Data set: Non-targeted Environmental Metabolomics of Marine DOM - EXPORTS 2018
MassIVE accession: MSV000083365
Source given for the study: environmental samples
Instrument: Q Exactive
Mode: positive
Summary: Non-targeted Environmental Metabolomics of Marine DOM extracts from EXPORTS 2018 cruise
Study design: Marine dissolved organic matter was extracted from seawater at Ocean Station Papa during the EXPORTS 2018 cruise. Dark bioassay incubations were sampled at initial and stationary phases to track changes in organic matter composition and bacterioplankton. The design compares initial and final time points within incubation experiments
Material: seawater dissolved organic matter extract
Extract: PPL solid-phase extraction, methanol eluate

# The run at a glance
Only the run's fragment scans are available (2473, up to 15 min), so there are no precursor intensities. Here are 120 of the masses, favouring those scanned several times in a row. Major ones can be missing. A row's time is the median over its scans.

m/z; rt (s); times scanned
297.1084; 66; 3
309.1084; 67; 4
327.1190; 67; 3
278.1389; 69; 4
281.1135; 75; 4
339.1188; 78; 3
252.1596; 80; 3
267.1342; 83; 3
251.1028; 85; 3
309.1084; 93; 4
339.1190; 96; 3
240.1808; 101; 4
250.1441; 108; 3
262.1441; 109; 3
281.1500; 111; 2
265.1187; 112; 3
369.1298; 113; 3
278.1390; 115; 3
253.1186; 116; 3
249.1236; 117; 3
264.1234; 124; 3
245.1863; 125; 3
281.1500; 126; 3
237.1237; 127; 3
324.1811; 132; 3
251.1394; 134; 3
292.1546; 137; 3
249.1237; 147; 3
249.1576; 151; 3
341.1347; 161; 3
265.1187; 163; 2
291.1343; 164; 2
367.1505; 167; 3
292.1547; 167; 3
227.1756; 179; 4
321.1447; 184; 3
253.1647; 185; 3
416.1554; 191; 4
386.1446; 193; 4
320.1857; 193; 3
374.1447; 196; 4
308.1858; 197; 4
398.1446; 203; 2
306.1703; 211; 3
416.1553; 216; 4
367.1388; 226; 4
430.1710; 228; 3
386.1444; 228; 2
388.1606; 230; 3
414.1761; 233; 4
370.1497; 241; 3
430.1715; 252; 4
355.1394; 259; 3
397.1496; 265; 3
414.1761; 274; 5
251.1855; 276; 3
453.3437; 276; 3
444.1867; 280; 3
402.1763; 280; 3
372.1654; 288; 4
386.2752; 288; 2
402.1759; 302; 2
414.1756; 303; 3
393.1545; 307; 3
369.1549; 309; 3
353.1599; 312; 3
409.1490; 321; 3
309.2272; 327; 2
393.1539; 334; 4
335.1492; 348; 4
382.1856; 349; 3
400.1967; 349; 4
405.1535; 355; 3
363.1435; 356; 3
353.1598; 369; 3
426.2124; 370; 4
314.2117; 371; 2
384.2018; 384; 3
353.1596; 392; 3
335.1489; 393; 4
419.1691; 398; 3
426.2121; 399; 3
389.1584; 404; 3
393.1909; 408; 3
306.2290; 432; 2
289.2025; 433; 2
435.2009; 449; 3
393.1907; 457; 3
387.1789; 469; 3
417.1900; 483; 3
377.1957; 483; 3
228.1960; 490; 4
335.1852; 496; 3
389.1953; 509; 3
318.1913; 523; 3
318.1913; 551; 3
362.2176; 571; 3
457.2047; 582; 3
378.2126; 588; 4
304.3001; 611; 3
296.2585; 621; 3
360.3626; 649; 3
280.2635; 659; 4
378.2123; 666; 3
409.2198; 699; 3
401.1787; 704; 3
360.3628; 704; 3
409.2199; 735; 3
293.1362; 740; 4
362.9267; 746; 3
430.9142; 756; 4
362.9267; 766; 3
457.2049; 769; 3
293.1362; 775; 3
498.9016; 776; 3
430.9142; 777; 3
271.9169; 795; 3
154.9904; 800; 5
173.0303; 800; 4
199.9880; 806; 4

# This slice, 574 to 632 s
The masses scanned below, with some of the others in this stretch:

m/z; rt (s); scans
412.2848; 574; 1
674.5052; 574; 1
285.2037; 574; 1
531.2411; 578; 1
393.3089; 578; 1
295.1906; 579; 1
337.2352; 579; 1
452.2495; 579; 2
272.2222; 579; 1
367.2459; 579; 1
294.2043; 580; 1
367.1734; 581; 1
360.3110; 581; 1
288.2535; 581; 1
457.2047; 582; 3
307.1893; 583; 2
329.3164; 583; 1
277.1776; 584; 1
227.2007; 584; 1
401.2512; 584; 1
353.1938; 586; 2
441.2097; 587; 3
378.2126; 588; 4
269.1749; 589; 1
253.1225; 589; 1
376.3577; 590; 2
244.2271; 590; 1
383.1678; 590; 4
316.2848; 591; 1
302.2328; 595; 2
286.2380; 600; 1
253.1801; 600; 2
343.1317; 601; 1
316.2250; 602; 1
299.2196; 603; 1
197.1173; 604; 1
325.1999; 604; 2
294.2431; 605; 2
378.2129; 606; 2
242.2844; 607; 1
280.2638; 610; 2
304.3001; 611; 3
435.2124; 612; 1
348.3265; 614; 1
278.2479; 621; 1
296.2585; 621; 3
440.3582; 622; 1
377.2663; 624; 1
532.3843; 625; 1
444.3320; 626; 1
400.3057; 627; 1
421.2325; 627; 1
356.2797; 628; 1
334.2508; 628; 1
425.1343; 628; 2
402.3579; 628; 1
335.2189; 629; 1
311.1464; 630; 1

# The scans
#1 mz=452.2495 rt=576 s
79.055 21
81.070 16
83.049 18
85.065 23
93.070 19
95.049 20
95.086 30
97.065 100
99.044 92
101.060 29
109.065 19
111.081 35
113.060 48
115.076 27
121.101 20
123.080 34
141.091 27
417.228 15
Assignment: C20H38NO10+; most likely C20H34O10 as [M+NH4]+. No structure assigned.
Peak assignments: m/z 79.055 C6H7+; m/z 81.070 C6H9+; m/z 83.049 C5H7O+; m/z 85.065 C5H9O+; m/z 93.070 C7H9+; m/z 95.049 C6H7O+; m/z 95.086 C7H11+; m/z 97.065 C6H9O+; m/z 99.044 C5H7O2+; m/z 101.060 C5H9O2+; m/z 109.065 C7H9O+; m/z 111.081 C7H11O+; m/z 113.060 C6H9O2+; m/z 115.076 C6H11O2+; m/z 121.101 C9H13+; m/z 141.091 C8H13O2+

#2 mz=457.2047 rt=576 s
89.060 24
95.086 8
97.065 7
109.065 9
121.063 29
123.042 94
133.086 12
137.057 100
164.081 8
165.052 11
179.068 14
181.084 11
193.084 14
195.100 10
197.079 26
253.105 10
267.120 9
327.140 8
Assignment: Elutes with scan 1, and together they fit one molecule, C20H34O10, as [M+NH4]+ there and [M+Na]+ here. The ion is then C20H34NaO10+.
Peak assignments: m/z 89.060 C4H9O2+; m/z 95.086 C7H11+; m/z 97.065 C6H9O+; m/z 109.065 C7H9O+; m/z 121.063 C6H10NaO+; m/z 123.042 C5H8NaO2+; m/z 133.086 C6H13O3+; m/z 137.057 C6H10NaO2+; m/z 165.052 C7H10NaO3+; m/z 179.068 C8H12NaO3+; m/z 181.084 C8H14NaO3+; m/z 193.084 C9H14NaO3+; m/z 195.100 C9H16NaO3+; m/z 197.079 C8H14NaO4+; m/z 253.105 C11H18NaO5+; m/z 267.120 C12H20NaO5+

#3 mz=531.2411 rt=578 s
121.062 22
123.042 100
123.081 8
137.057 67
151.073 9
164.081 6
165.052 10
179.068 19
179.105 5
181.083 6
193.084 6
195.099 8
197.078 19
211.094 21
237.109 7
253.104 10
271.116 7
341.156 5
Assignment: Formula candidates: C23H40NaO12+ 0.34.

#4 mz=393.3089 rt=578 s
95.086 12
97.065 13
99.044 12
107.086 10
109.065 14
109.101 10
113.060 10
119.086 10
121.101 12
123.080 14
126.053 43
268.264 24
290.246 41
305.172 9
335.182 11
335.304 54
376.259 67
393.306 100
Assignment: Fragments with one fitting formula: 121.101 C9H13+, 119.086 C9H11+, 113.060 C6H9O2+, 109.101 C8H13+, 109.065 C7H9O+, 107.086 C8H11+, 99.044 C5H7O2+, 97.065 C6H9O+, 95.086 C7H11+.

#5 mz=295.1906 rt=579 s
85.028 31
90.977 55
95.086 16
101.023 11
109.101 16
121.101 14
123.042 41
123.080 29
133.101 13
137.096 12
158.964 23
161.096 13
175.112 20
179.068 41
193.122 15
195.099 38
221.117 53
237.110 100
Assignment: Ion formula probably C17H27O4+.

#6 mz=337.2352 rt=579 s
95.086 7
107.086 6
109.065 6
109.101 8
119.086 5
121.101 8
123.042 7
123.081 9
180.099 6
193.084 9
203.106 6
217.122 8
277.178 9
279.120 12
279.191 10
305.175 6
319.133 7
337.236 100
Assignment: C18H34NaO4+; most likely C18H34O4 as [M+Na]+. No structure assigned. A better scan would help confirm this.
Peak assignments: m/z 95.086 C7H11+; m/z 107.086 C8H11+; m/z 109.065 C7H9O+; m/z 109.101 C8H13+; m/z 119.086 C9H11+; m/z 121.101 C9H13+; m/z 123.042 C5H8NaO2+; m/z 193.084 C9H14NaO3+; m/z 277.178 C15H26NaO3+; m/z 337.236 C18H34NaO4+ precursor

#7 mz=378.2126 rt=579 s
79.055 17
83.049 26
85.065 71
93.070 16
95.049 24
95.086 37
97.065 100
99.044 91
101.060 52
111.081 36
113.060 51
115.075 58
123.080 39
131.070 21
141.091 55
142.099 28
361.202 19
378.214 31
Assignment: C17H32NO8+; most likely C17H28O8 as [M+NH4]+. No structure assigned.
Peak assignments: m/z 79.055 C6H7+; m/z 83.049 C5H7O+; m/z 85.065 C5H9O+; m/z 93.070 C7H9+; m/z 95.049 C6H7O+; m/z 95.086 C7H11+; m/z 97.065 C6H9O+; m/z 99.044 C5H7O2+; m/z 101.060 C5H9O2+; m/z 111.081 C7H11O+; m/z 113.060 C6H9O2+; m/z 115.075 C6H11O2+; m/z 131.070 C6H11O3+; m/z 141.091 C8H13O2+; m/z 378.214 C17H32NO8+ precursor
Possible structures for C17H28O8 [M+NH4]+ (probability): C(OCC(COCC1CO1)(COCC1CO1)COCC1CO1)C1CO1: 0.22; something else: 0.78

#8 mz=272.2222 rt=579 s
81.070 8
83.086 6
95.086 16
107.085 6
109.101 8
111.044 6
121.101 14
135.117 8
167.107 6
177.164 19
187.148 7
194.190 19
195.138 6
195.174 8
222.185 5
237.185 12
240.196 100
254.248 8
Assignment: The ion is C15H30NO3+.
Peak assignments: m/z 81.070 C6H9+; m/z 83.086 C6H11+; m/z 95.086 C7H11+; m/z 107.085 C8H11+; m/z 109.101 C8H13+; m/z 111.044 C6H7O2+; m/z 121.101 C9H13+; m/z 135.117 C10H15+; m/z 177.164 C13H21+; m/z 187.148 C14H19+; m/z 194.190 C13H24N+; m/z 195.138 C12H19O2+; m/z 195.174 C13H23O+; m/z 222.185 C14H24NO+; m/z 237.185 C15H25O2+; m/z 240.196 C14H26NO2+

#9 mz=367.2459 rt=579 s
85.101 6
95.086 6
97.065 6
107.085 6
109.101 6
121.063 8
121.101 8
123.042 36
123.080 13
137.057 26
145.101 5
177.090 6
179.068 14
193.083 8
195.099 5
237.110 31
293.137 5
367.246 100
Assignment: C19H36NaO5+; most likely C19H36O5 as [M+Na]+. No structure assigned.
Peak assignments: m/z 85.101 C6H13+; m/z 95.086 C7H11+; m/z 97.065 C6H9O+; m/z 107.085 C8H11+; m/z 109.101 C8H13+; m/z 121.063 C6H10NaO+; m/z 121.101 C9H13+; m/z 123.042 C5H8NaO2+; m/z 137.057 C6H10NaO2+; m/z 145.101 C11H13+; m/z 179.068 C8H12NaO3+; m/z 193.083 C9H14NaO3+; m/z 195.099 C9H16NaO3+; m/z 237.110 C11H18NaO4+; m/z 367.246 C19H36NaO5+ precursor

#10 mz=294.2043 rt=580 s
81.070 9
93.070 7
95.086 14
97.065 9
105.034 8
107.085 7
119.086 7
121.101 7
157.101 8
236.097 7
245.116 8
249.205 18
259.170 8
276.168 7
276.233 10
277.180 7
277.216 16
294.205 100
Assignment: C15H29NNaO3+; most likely C15H29NO3 as [M+Na]+. No structure assigned. Another ion of the same compound would help confirm this.
Peak assignments: m/z 81.070 C6H9+; m/z 93.070 C7H9+; m/z 95.086 C7H11+; m/z 97.065 C6H9O+; m/z 105.034 C7H5O+; m/z 107.085 C8H11+; m/z 119.086 C9H11+; m/z 121.101 C9H13+; m/z 157.101 C12H13+; m/z 294.205 C15H29NNaO3+ precursor

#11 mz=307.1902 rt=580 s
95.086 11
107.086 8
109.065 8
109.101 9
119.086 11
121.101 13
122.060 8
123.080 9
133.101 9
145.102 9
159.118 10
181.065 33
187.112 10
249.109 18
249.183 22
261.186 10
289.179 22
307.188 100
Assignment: Mass differences fit H2O to 289.179, CH2O2 to 261.186. Fragments with one fitting formula: 145.102 C11H13+, 133.101 C10H13+, 121.101 C9H13+, 119.086 C9H11+, 109.101 C8H13+, 109.065 C7H9O+, 107.086 C8H11+, 95.086 C7H11+.

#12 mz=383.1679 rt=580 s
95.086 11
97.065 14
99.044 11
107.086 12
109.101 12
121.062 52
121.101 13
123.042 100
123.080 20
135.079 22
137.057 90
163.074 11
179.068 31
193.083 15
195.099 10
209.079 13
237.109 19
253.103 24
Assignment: Ion formula probably C17H28NaO8+.
Peak assignments: m/z 95.086 C7H11+; m/z 97.065 C6H9O+; m/z 99.044 C5H7O2+; m/z 107.086 C8H11+; m/z 109.101 C8H13+; m/z 121.062 C6H10NaO+; m/z 121.101 C9H13+; m/z 123.042 C5H8NaO2+; m/z 135.079 C7H12NaO+; m/z 137.057 C6H10NaO2+; m/z 163.074 C8H12NaO2+; m/z 179.068 C8H12NaO3+; m/z 193.083 C9H14NaO3+; m/z 195.099 C9H16NaO3+; m/z 209.079 C9H14NaO4+; m/z 237.109 C11H18NaO4+

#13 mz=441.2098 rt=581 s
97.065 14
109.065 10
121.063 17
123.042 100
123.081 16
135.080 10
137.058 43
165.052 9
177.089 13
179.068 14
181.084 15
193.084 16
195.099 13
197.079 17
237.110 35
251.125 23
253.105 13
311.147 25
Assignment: C20H34NaO9+; most likely C20H34O9 as [M+Na]+. No structure assigned.
Peak assignments: m/z 97.065 C6H9O+; m/z 109.065 C7H9O+; m/z 121.063 C6H10NaO+; m/z 123.042 C5H8NaO2+; m/z 135.080 C9H11O+; m/z 137.058 C6H10NaO2+; m/z 165.052 C7H10NaO3+; m/z 177.089 C9H14NaO2+; m/z 179.068 C8H12NaO3+; m/z 181.084 C8H14NaO3+; m/z 193.084 C9H14NaO3+; m/z 195.099 C9H16NaO3+; m/z 197.079 C8H14NaO4+; m/z 237.110 C11H18NaO4+; m/z 251.125 C12H20NaO4+; m/z 253.105 C11H18NaO5+; m/z 311.147 C14H24NaO6+

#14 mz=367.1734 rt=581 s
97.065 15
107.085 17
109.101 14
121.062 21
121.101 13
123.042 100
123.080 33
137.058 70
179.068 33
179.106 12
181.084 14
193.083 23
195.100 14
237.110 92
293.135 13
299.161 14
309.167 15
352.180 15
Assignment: Ion formula probably C17H28NaO7+.
Peak assignments: m/z 97.065 C6H9O+; m/z 107.085 C8H11+; m/z 109.101 C8H13+; m/z 121.062 C6H10NaO+; m/z 121.101 C9H13+; m/z 123.042 C5H8NaO2+; m/z 137.058 C6H10NaO2+; m/z 179.068 C8H12NaO3+; m/z 179.106 C11H15O2+; m/z 181.084 C8H14NaO3+; m/z 193.083 C9H14NaO3+; m/z 195.100 C9H16NaO3+; m/z 237.110 C11H18NaO4+; m/z 293.135 C14H22NaO5+; m/z 309.167 C15H26NaO5+

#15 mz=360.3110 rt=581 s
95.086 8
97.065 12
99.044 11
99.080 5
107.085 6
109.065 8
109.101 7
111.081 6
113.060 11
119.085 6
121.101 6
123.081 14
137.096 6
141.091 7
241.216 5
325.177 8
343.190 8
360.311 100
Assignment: Ion formula probably C20H42NO4+. The call may need more than this one scan.
Peak assignments: m/z 95.086 C7H11+; m/z 97.065 C6H9O+; m/z 99.044 C5H7O2+; m/z 99.080 C6H11O+; m/z 107.085 C8H11+; m/z 109.065 C7H9O+; m/z 109.101 C8H13+; m/z 111.081 C7H11O+; m/z 113.060 C6H9O2+; m/z 119.085 C9H11+; m/z 121.101 C9H13+; m/z 137.096 C9H13O+; m/z 141.091 C8H13O2+; m/z 241.216 C15H29O2+; m/z 360.311 C20H42NO4+ precursor

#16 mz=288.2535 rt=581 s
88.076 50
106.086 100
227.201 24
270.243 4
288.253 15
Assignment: [M+H]+ of C16H33NO3: Lauryl diethanolamide, CCCCCCCCCCCC(=O)N(CCO)CCO, or an isomer much like it. Likely class: Fatty Acyls.
Peak assignments: m/z 88.076 C4H10NO+; m/z 106.086 C4H12NO2+; m/z 227.201 C14H27O2+; m/z 270.243 C16H32NO2+; m/z 288.253 C16H34NO3+ precursor
Possible structures for C16H33NO3 [M+H]+ (probability): Lauryl diethanolamide, CCCCCCCCCCCC(=O)N(CCO)CCO: 0.16; something else: 0.84

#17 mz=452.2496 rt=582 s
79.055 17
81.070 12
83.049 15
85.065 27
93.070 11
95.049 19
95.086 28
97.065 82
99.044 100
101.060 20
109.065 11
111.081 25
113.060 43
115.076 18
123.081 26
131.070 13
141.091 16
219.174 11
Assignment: C20H38NO10+; most likely C20H34O10 as [M+NH4]+. No structure assigned.
Peak assignments: m/z 79.055 C6H7+; m/z 81.070 C6H9+; m/z 83.049 C5H7O+; m/z 85.065 C5H9O+; m/z 93.070 C7H9+; m/z 95.049 C6H7O+; m/z 95.086 C7H11+; m/z 97.065 C6H9O+; m/z 99.044 C5H7O2+; m/z 101.060 C5H9O2+; m/z 109.065 C7H9O+; m/z 111.081 C7H11O+; m/z 113.060 C6H9O2+; m/z 115.076 C6H11O2+; m/z 131.070 C6H11O3+; m/z 141.091 C8H13O2+; m/z 219.174 C15H23O+

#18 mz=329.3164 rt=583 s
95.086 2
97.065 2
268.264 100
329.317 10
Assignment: Tentatively N,N-dimethyl-3-(tetradecanoylamino)propan-1-amine oxide, CCCCCCCCCCCCCC(=O)NCCC[N+](C)(C)[O-] or a related isomer (C19H40N2O2, [M+H]+). Likely class: Fatty Acyls.
Peak assignments: m/z 268.264 C17H34NO+; m/z 329.317 C19H41N2O2+ precursor

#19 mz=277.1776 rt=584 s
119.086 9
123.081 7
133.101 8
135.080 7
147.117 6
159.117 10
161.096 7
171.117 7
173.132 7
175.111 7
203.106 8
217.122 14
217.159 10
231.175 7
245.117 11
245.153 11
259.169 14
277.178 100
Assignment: C15H26NaO3+; most likely C15H26O3 as [M+Na]+. No structure assigned. A better scan would help confirm this.
Peak assignments: m/z 119.086 C9H11+; m/z 133.101 C10H13+; m/z 135.080 C9H11O+; m/z 147.117 C11H15+; m/z 159.117 C12H15+; m/z 171.117 C13H15+; m/z 173.132 C13H17+; m/z 175.111 C12H15O+; m/z 217.159 C15H21O+; m/z 277.178 C15H26NaO3+ precursor

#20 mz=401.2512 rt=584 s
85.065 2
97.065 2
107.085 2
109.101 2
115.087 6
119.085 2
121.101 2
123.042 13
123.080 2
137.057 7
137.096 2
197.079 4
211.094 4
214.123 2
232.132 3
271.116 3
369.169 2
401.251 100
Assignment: Fragments with one fitting formula: 137.096 C9H13O+, 121.101 C9H13+, 119.085 C9H11+, 115.087 C5H11N2O+, 109.101 C8H13+, 107.085 C8H11+, 97.065 C6H9O+, 85.065 C5H9O+.

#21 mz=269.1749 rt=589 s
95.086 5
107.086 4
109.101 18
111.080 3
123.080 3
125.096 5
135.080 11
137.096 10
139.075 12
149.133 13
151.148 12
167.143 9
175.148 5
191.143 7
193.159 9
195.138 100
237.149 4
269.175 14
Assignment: The ion is C15H25O4+.
Peak assignments: m/z 95.086 C7H11+; m/z 109.101 C8H13+; m/z 125.096 C8H13O+; m/z 135.080 C9H11O+; m/z 137.096 C9H13O+; m/z 139.075 C8H11O2+; m/z 149.133 C11H17+; m/z 151.148 C11H19+; m/z 167.143 C11H19O+; m/z 175.148 C13H19+; m/z 191.143 C13H19O+; m/z 193.159 C13H21O+; m/z 195.138 C12H19O2+; m/z 269.175 C15H25O4+ precursor

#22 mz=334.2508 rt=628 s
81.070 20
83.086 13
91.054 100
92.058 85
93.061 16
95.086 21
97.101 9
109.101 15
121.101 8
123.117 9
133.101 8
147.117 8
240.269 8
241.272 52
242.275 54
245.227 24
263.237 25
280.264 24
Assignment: Fragments with one fitting formula: 147.117 C11H15+, 133.101 C10H13+, 123.117 C9H15+, 121.101 C9H13+, 109.101 C8H13+, 97.101 C7H13+, 95.086 C7H11+, 91.054 C7H7+, 83.086 C6H11+, 81.070 C6H9+. Possible markers: 91.054 (benzyl or tropylium).

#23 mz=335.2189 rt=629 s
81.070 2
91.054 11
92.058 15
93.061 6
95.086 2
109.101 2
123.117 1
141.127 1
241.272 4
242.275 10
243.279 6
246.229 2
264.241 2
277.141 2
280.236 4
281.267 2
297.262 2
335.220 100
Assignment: The ion is C18H32NaO4+. A better scan would help confirm this.

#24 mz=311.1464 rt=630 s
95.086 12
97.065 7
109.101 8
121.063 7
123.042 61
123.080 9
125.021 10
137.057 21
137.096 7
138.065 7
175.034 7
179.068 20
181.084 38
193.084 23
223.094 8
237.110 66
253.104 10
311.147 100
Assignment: C14H24NaO6+; most likely C14H24O6 as [M+Na]+. No structure assigned.
Peak assignments: m/z 95.086 C7H11+; m/z 97.065 C6H9O+; m/z 109.101 C8H13+; m/z 121.063 C6H10NaO+; m/z 123.042 C5H8NaO2+; m/z 125.021 C4H6NaO3+; m/z 137.057 C6H10NaO2+; m/z 137.096 C9H13O+; m/z 179.068 C8H12NaO3+; m/z 181.084 C8H14NaO3+; m/z 193.084 C9H14NaO3+; m/z 223.094 C10H16NaO4+; m/z 237.110 C11H18NaO4+; m/z 253.104 C11H18NaO5+; m/z 311.147 C14H24NaO6+ precursor

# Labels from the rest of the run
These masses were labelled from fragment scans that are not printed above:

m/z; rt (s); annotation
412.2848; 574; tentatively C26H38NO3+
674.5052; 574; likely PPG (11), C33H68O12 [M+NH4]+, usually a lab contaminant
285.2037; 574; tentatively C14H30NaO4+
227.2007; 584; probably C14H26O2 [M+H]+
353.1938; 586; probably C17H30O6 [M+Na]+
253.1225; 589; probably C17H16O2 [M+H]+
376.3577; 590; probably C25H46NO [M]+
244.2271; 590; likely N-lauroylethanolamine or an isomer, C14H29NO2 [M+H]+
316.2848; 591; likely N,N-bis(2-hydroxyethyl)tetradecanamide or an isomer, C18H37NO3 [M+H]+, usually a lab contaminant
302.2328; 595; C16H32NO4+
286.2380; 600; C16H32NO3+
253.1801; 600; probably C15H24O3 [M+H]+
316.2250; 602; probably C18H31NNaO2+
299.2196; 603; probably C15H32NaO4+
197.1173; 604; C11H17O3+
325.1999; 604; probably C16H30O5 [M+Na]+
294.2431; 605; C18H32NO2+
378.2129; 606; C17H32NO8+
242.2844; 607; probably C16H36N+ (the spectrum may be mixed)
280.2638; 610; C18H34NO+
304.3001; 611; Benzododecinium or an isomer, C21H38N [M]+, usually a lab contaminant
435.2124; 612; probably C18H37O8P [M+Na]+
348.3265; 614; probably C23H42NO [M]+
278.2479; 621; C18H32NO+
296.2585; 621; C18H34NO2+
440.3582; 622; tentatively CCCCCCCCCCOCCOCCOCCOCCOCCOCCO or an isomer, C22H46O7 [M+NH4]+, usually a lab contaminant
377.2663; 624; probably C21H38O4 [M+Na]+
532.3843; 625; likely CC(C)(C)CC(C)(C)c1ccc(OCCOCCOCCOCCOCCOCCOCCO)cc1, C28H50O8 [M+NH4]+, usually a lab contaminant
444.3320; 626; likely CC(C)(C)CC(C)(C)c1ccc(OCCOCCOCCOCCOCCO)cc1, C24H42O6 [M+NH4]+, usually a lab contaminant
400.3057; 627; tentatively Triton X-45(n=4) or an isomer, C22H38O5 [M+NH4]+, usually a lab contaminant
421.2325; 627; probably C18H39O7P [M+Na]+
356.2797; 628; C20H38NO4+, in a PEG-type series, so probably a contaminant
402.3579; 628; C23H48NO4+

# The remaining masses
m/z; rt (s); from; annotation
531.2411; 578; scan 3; unknown
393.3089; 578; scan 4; unknown
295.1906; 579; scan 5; tentatively C17H27O4+
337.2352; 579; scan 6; probably C18H34O4 [M+Na]+
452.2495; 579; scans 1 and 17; probably C20H34O10 [M+NH4]+
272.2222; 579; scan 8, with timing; probably [M+NH4]+ of the molecule that gives 277.1776 (C15H26O3)
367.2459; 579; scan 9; probably C19H36O5 [M+Na]+
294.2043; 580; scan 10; probably C15H29NO3 [M+Na]+
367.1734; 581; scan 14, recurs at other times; tentatively C17H28NaO7+ (perhaps background, or a peak's tail)
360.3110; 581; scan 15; tentatively C20H42NO4+
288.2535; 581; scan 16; Lauryl diethanolamide or an isomer, C16H33NO3 [M+H]+, usually a lab contaminant
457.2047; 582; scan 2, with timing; probably [M+Na]+ of the molecule that gives 452.2495 (C20H34O10)
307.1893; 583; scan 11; unknown
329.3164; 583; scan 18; tentatively N,N-dimethyl-3-(tetradecanoylamino)propan-1-amine oxide or an isomer, C19H40N2O2 [M+H]+, usually a lab contaminant
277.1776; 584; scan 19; probably C15H26O3 [M+Na]+
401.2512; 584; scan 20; unknown
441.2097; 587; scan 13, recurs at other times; probably C20H34O9 [M+Na]+ (perhaps background, or a peak's tail)
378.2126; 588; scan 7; probably C17H28O8 [M+NH4]+
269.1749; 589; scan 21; C15H25O4+
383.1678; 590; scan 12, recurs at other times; tentatively C17H28NaO8+ (perhaps background, or a peak's tail)
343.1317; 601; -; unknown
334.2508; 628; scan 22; unknown
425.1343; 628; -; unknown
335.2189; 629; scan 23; probably C18H32NaO4+
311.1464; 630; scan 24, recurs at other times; probably C14H24O6 [M+Na]+ (perhaps background, or a peak's tail)

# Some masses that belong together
- At 579 s, 2 masses probably come from one molecule, C20H34O10: 452.2495 [M+NH4]+ and 457.2047 [M+Na]+.
- At 584 s, 2 masses probably come from one molecule, C15H26O3: 277.1776 [M+Na]+ and 272.2222 [M+NH4]+.